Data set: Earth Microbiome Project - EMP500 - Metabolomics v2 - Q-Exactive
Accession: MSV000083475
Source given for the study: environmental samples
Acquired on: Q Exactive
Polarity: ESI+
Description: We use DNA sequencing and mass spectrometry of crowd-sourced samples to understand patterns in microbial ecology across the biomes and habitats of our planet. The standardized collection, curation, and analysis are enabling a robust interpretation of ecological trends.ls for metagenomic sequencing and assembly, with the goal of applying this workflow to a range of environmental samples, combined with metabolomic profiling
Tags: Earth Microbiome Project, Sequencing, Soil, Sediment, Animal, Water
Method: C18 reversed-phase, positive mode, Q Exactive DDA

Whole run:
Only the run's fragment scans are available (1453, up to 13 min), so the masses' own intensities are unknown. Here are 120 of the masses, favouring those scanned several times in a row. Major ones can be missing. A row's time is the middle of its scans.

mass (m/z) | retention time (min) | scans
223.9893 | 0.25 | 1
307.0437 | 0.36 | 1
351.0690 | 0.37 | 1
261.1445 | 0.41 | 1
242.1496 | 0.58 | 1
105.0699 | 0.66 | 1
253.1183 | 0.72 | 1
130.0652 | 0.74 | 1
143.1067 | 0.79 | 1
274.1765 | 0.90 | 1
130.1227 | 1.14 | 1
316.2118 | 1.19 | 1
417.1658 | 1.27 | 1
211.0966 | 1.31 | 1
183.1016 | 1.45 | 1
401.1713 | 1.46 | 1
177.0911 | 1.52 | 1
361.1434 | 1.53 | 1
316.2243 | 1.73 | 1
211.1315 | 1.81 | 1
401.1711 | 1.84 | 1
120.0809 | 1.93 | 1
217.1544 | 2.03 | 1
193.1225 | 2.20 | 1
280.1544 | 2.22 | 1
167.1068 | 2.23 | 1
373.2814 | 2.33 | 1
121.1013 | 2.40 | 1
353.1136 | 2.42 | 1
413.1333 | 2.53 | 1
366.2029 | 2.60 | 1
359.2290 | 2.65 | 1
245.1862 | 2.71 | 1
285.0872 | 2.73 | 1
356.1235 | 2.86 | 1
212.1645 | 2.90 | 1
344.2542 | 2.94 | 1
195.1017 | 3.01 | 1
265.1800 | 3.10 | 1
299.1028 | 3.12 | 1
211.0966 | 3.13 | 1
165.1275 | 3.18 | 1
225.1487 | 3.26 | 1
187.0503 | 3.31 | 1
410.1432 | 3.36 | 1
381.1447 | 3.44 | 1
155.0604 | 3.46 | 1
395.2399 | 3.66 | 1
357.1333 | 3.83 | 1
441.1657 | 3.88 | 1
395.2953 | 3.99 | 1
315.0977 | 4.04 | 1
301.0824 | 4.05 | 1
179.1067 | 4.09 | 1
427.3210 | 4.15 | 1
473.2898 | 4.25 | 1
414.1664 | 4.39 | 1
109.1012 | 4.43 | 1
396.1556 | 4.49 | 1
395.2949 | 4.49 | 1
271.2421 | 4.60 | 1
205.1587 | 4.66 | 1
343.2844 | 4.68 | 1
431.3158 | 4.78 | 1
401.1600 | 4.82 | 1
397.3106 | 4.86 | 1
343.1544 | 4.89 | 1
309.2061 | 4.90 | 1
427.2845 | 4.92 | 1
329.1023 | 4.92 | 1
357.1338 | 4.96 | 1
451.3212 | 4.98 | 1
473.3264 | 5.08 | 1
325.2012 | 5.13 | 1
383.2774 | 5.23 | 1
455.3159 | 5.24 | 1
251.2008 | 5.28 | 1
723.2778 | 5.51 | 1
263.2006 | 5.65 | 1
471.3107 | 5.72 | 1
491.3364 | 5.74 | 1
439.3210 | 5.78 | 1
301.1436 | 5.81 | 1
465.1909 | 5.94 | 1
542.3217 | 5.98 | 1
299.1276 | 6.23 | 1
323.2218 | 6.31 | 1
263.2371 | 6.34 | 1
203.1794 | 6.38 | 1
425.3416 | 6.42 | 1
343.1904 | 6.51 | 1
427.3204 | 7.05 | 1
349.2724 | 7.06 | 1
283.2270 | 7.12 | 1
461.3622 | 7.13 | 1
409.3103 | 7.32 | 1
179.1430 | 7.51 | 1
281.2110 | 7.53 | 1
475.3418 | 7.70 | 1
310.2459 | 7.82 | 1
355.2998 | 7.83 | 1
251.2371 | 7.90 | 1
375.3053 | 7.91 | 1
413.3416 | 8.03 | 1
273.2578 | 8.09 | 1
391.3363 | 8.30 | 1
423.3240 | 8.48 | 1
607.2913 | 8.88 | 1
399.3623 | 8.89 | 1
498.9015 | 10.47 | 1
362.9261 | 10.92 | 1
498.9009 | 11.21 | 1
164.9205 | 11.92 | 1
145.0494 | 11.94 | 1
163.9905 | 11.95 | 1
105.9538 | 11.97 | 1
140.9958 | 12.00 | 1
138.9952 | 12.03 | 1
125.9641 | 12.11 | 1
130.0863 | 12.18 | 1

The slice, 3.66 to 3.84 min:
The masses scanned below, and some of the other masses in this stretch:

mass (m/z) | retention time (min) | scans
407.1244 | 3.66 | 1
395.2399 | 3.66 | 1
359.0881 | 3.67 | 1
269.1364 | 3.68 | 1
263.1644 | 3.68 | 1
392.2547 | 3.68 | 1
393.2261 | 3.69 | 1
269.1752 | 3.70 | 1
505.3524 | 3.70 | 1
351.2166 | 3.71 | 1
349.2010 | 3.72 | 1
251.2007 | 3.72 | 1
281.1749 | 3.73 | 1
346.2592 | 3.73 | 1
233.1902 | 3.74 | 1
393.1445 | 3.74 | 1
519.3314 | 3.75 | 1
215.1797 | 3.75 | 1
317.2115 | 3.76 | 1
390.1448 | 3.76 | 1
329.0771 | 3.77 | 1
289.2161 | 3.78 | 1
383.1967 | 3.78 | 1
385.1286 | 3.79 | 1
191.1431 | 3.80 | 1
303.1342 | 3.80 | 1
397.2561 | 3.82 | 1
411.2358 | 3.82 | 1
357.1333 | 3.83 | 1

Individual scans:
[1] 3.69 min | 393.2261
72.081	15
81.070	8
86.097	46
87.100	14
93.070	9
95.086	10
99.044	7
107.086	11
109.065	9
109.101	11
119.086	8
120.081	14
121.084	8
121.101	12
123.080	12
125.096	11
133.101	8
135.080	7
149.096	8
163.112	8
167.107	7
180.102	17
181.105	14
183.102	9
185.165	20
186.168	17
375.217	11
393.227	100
By mass alone: 125.096 C8H13O+, 123.080 C8H11O+, 120.081 C8H10N+, 86.097 C5H12N+, 72.081 C4H10N+. Commonly read as 120.081 (phenylalanine immonium), 86.097 (leucine or isoleucine immonium), though other structures fit. Formula: undetermined. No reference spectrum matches.

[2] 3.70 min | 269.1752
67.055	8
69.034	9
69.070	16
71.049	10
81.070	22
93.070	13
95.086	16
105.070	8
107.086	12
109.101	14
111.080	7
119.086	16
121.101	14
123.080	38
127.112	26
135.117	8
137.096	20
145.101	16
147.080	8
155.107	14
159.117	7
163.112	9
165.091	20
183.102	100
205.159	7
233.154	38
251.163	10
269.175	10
The ion is C15H25O4+. (p = 1.00)

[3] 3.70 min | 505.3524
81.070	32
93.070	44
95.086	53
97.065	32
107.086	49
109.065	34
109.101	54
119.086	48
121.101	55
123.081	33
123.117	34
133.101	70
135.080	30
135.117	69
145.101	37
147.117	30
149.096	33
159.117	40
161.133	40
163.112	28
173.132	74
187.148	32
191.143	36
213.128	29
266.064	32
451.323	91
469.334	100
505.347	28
Assigned ions: 173.132 C13H17+, 119.086 C9H11+, 109.101 C8H13+, 107.086 C8H11+, 95.086 C7H11+, 93.070 C7H9+. The ion is C30H49O6+. (p = 0.99)

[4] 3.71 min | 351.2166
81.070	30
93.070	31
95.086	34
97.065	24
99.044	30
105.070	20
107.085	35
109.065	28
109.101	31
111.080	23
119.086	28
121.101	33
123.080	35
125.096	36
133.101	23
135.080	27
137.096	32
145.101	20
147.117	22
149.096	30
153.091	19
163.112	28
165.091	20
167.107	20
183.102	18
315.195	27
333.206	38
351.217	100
Ion C20H31O5+, likely [M+H]+ of C20H30O5; structure open. (p = 0.79)

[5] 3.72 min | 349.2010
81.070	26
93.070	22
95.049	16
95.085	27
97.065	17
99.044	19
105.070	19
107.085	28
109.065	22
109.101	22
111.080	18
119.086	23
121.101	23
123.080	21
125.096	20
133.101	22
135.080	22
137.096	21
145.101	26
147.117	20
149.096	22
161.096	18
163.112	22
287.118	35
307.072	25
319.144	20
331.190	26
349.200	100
Mass differences fit H2O to 331.190. Ion C20H29O5+, likely [M+H]+ of C20H28O5; structure open. (p = 0.82)

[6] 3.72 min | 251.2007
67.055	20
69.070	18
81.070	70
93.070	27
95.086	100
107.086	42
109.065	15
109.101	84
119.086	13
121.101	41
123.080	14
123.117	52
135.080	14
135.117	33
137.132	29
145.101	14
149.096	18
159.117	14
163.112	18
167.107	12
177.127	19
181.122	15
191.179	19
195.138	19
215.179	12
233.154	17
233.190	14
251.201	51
The ion is C16H27O2+. (p = 1.00) Likely class: Fatty Acyls.

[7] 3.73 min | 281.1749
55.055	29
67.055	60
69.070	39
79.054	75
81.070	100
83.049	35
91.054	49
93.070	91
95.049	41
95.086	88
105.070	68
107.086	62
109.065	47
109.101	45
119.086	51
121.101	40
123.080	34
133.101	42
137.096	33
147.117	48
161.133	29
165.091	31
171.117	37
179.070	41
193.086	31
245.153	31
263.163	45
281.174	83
Assigned ions: 93.070 C7H9+, 81.070 C6H9+. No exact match. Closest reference: FA 18:2;O3 ([M+H-H2O]+ 311.2217), shifted by -30.0470 (-C2H6). That gives C16H25O4+. The formula is firmer than the structure.

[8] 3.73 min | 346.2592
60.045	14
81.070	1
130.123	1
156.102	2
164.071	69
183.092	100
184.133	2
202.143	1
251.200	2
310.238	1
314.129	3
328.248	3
The ion is C18H36NO5+. This scan alone may not settle the call.

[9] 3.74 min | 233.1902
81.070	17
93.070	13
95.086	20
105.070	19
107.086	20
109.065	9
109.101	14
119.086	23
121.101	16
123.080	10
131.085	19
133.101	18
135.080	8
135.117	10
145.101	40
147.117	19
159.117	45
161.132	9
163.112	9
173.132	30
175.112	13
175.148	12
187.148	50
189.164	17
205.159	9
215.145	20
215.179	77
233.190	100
The ion is C16H25O+. (p = 1.00)

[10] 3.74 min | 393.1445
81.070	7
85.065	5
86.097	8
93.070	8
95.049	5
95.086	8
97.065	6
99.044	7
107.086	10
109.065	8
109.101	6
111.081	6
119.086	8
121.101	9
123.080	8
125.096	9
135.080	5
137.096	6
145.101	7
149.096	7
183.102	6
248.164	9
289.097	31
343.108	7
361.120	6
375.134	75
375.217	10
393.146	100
Ion C22H21N2O5+, likely [M+H]+ of C22H20N2O5; structure open. (p = 0.72)

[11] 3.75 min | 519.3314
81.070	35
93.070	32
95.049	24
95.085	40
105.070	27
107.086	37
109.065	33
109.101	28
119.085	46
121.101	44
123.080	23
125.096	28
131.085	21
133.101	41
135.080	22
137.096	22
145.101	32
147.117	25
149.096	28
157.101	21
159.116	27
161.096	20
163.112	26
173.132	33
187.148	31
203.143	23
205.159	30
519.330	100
Peaks explained: 119.085 C9H11+, 107.086 C8H11+, 95.085 C7H11+. The ion is C30H47O7+. (p = 0.98)

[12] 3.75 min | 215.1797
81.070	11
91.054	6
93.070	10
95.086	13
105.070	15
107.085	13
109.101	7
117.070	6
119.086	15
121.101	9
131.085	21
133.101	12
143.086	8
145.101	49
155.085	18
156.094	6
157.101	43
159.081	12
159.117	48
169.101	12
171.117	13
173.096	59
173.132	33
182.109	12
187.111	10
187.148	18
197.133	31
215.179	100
Mass differences fit C2H4 to 187.148, C3H6 to 173.132, C4H8 to 159.117. Best ion formula, uncertain: C16H23+. (p = 0.57)

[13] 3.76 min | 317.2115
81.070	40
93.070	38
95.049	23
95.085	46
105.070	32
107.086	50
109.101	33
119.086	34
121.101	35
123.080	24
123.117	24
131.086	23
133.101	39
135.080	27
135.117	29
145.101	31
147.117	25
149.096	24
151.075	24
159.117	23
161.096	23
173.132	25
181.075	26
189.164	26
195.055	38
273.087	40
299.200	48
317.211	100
Ion C20H29O3+, likely [M+H]+ of C20H28O3; structure open. (p = 0.85).
Chance of each structure for C20H28O3 [M+H]+:
hydroxyretinoate, CC(C=CC1=C(C)C(O)CCC1(C)C)=CC=CC(C)=CC(=O)O, p=0.19
14-Dehydroagrostistachin, CC1=CC(=O)CC(C)=CC(O)C(=O)C(C)=CC2C(CC1)C2(C)C, p=0.03
C=CC1(C)CC2CCC3C(C)(C(=O)O)CCCC3(C)C2=CC1=O, p=0.03
other, p=0.75

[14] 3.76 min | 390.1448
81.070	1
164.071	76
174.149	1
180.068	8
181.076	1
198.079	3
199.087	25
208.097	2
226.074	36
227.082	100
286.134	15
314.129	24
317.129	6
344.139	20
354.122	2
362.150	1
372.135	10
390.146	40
Assigned product ions: 344.139 C21H18N3O2+, 314.129 C20H16N3O+, 286.134 C19H16N3+, 227.082 C13H11N2O2+, 199.087 C12H11N2O+, 164.071 C9H10NO2+. Ion C22H20N3O4+, likely [M+H]+ of C22H19N3O4; structure open. (p = 0.77) Likely class: Harmala alkaloids.

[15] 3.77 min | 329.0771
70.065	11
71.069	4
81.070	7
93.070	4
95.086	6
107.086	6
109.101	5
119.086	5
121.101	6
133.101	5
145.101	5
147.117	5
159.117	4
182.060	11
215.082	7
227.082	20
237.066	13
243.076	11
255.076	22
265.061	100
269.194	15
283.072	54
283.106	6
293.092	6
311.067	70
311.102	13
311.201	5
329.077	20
Assigned product ions: 311.067 C16H11N2O5+, 283.072 C15H11N2O4+, 265.061 C15H9N2O3+, 255.076 C14H11N2O3+. Ion C16H13N2O6+, likely [M+H]+ of C16H12N2O6; structure open. (p = 0.91).
Chance of each structure for C16H12N2O6 [M+H]+:
Actinocin, Cc1c2oc3c(C)ccc(C(=O)O)c3nc-2c(C(=O)O)c(N)c1=O, p=0.44
Cc1c(C(=O)O)[nH]c2ccc3[nH]c(C(=O)O)c(C)c(=O)c3c2c1=O, p=0.07
Cc1c(C)c2c(=O)cc(C(=O)O)[nH]c2c2c(=O)cc(C(=O)O)[nH]c12, p=0.04
other, p=0.45

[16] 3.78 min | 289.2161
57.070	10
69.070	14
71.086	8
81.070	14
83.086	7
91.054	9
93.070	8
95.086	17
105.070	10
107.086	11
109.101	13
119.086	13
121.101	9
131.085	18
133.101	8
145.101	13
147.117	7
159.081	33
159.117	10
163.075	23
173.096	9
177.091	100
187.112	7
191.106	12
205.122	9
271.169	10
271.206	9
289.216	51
Assigned ions: 177.091 C11H13O2+, 163.075 C10H11O2+, 159.081 C11H11O+, 131.085 C10H11+, 95.086 C7H11+, 81.070 C6H9+. The ion is C19H29O2+. (p = 1.00)

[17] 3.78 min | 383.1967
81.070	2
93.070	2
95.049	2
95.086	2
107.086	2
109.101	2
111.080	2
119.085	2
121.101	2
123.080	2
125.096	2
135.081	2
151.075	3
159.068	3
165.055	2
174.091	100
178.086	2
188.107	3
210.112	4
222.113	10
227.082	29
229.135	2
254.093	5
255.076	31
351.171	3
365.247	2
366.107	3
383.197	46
Assigned ions: 255.076 C14H11N2O3+, 227.082 C13H11N2O2+, 222.113 C12H16NO3+, 174.091 C11H12NO+. The ion is C22H27N2O4+. (p = 1.00)

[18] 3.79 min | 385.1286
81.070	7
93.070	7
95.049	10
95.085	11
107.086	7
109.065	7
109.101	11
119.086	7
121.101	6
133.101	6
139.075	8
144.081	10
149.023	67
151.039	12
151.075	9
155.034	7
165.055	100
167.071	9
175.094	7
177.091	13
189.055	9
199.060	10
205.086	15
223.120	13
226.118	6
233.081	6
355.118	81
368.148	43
The ion is C21H21O7+. (p = 1.00)

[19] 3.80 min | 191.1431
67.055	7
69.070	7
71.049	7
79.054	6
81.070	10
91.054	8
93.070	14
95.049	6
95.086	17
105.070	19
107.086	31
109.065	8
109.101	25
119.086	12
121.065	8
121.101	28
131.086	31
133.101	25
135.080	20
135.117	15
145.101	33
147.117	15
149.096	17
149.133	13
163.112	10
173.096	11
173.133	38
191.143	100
Peaks explained: 173.133 C13H17+, 131.086 C10H11+, 109.101 C8H13+, 107.086 C8H11+. The ion is C13H19O+. (p = 1.00)

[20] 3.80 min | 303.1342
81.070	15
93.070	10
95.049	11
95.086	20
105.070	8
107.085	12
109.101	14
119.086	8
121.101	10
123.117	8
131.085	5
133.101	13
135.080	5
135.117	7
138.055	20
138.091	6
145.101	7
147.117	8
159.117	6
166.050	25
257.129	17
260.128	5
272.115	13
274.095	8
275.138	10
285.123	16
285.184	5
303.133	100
Best ion formula, uncertain: C16H19N2O4+. (p = 0.80)

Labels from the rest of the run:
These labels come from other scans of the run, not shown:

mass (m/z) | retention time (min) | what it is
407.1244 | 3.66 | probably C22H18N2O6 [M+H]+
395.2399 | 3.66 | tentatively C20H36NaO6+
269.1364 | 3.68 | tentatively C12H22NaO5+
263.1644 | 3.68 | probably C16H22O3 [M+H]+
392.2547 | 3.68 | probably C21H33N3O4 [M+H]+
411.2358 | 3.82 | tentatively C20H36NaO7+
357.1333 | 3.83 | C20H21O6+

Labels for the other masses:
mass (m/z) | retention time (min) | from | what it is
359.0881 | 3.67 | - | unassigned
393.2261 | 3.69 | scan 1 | unassigned
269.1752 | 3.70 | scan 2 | C15H25O4+
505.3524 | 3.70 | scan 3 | C30H49O6+
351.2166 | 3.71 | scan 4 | probably C20H30O5 [M+H]+
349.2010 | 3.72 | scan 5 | probably C20H28O5 [M+H]+
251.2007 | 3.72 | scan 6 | C16H27O2+
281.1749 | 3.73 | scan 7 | C16H25O4+
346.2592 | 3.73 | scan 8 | probably C18H36NO5+
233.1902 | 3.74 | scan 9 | C16H25O+
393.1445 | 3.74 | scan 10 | probably C22H20N2O5 [M+H]+
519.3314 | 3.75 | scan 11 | C30H47O7+
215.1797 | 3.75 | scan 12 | tentatively C16H23+
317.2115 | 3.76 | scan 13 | probably C20H28O3 [M+H]+
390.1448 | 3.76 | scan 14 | probably C22H19N3O4 [M+H]+
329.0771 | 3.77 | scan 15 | probably C16H12N2O6 [M+H]+
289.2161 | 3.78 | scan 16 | C19H29O2+
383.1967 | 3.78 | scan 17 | C22H27N2O4+
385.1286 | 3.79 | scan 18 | C21H21O7+
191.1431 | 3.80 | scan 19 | C13H19O+
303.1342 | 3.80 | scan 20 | tentatively C16H19N2O4+
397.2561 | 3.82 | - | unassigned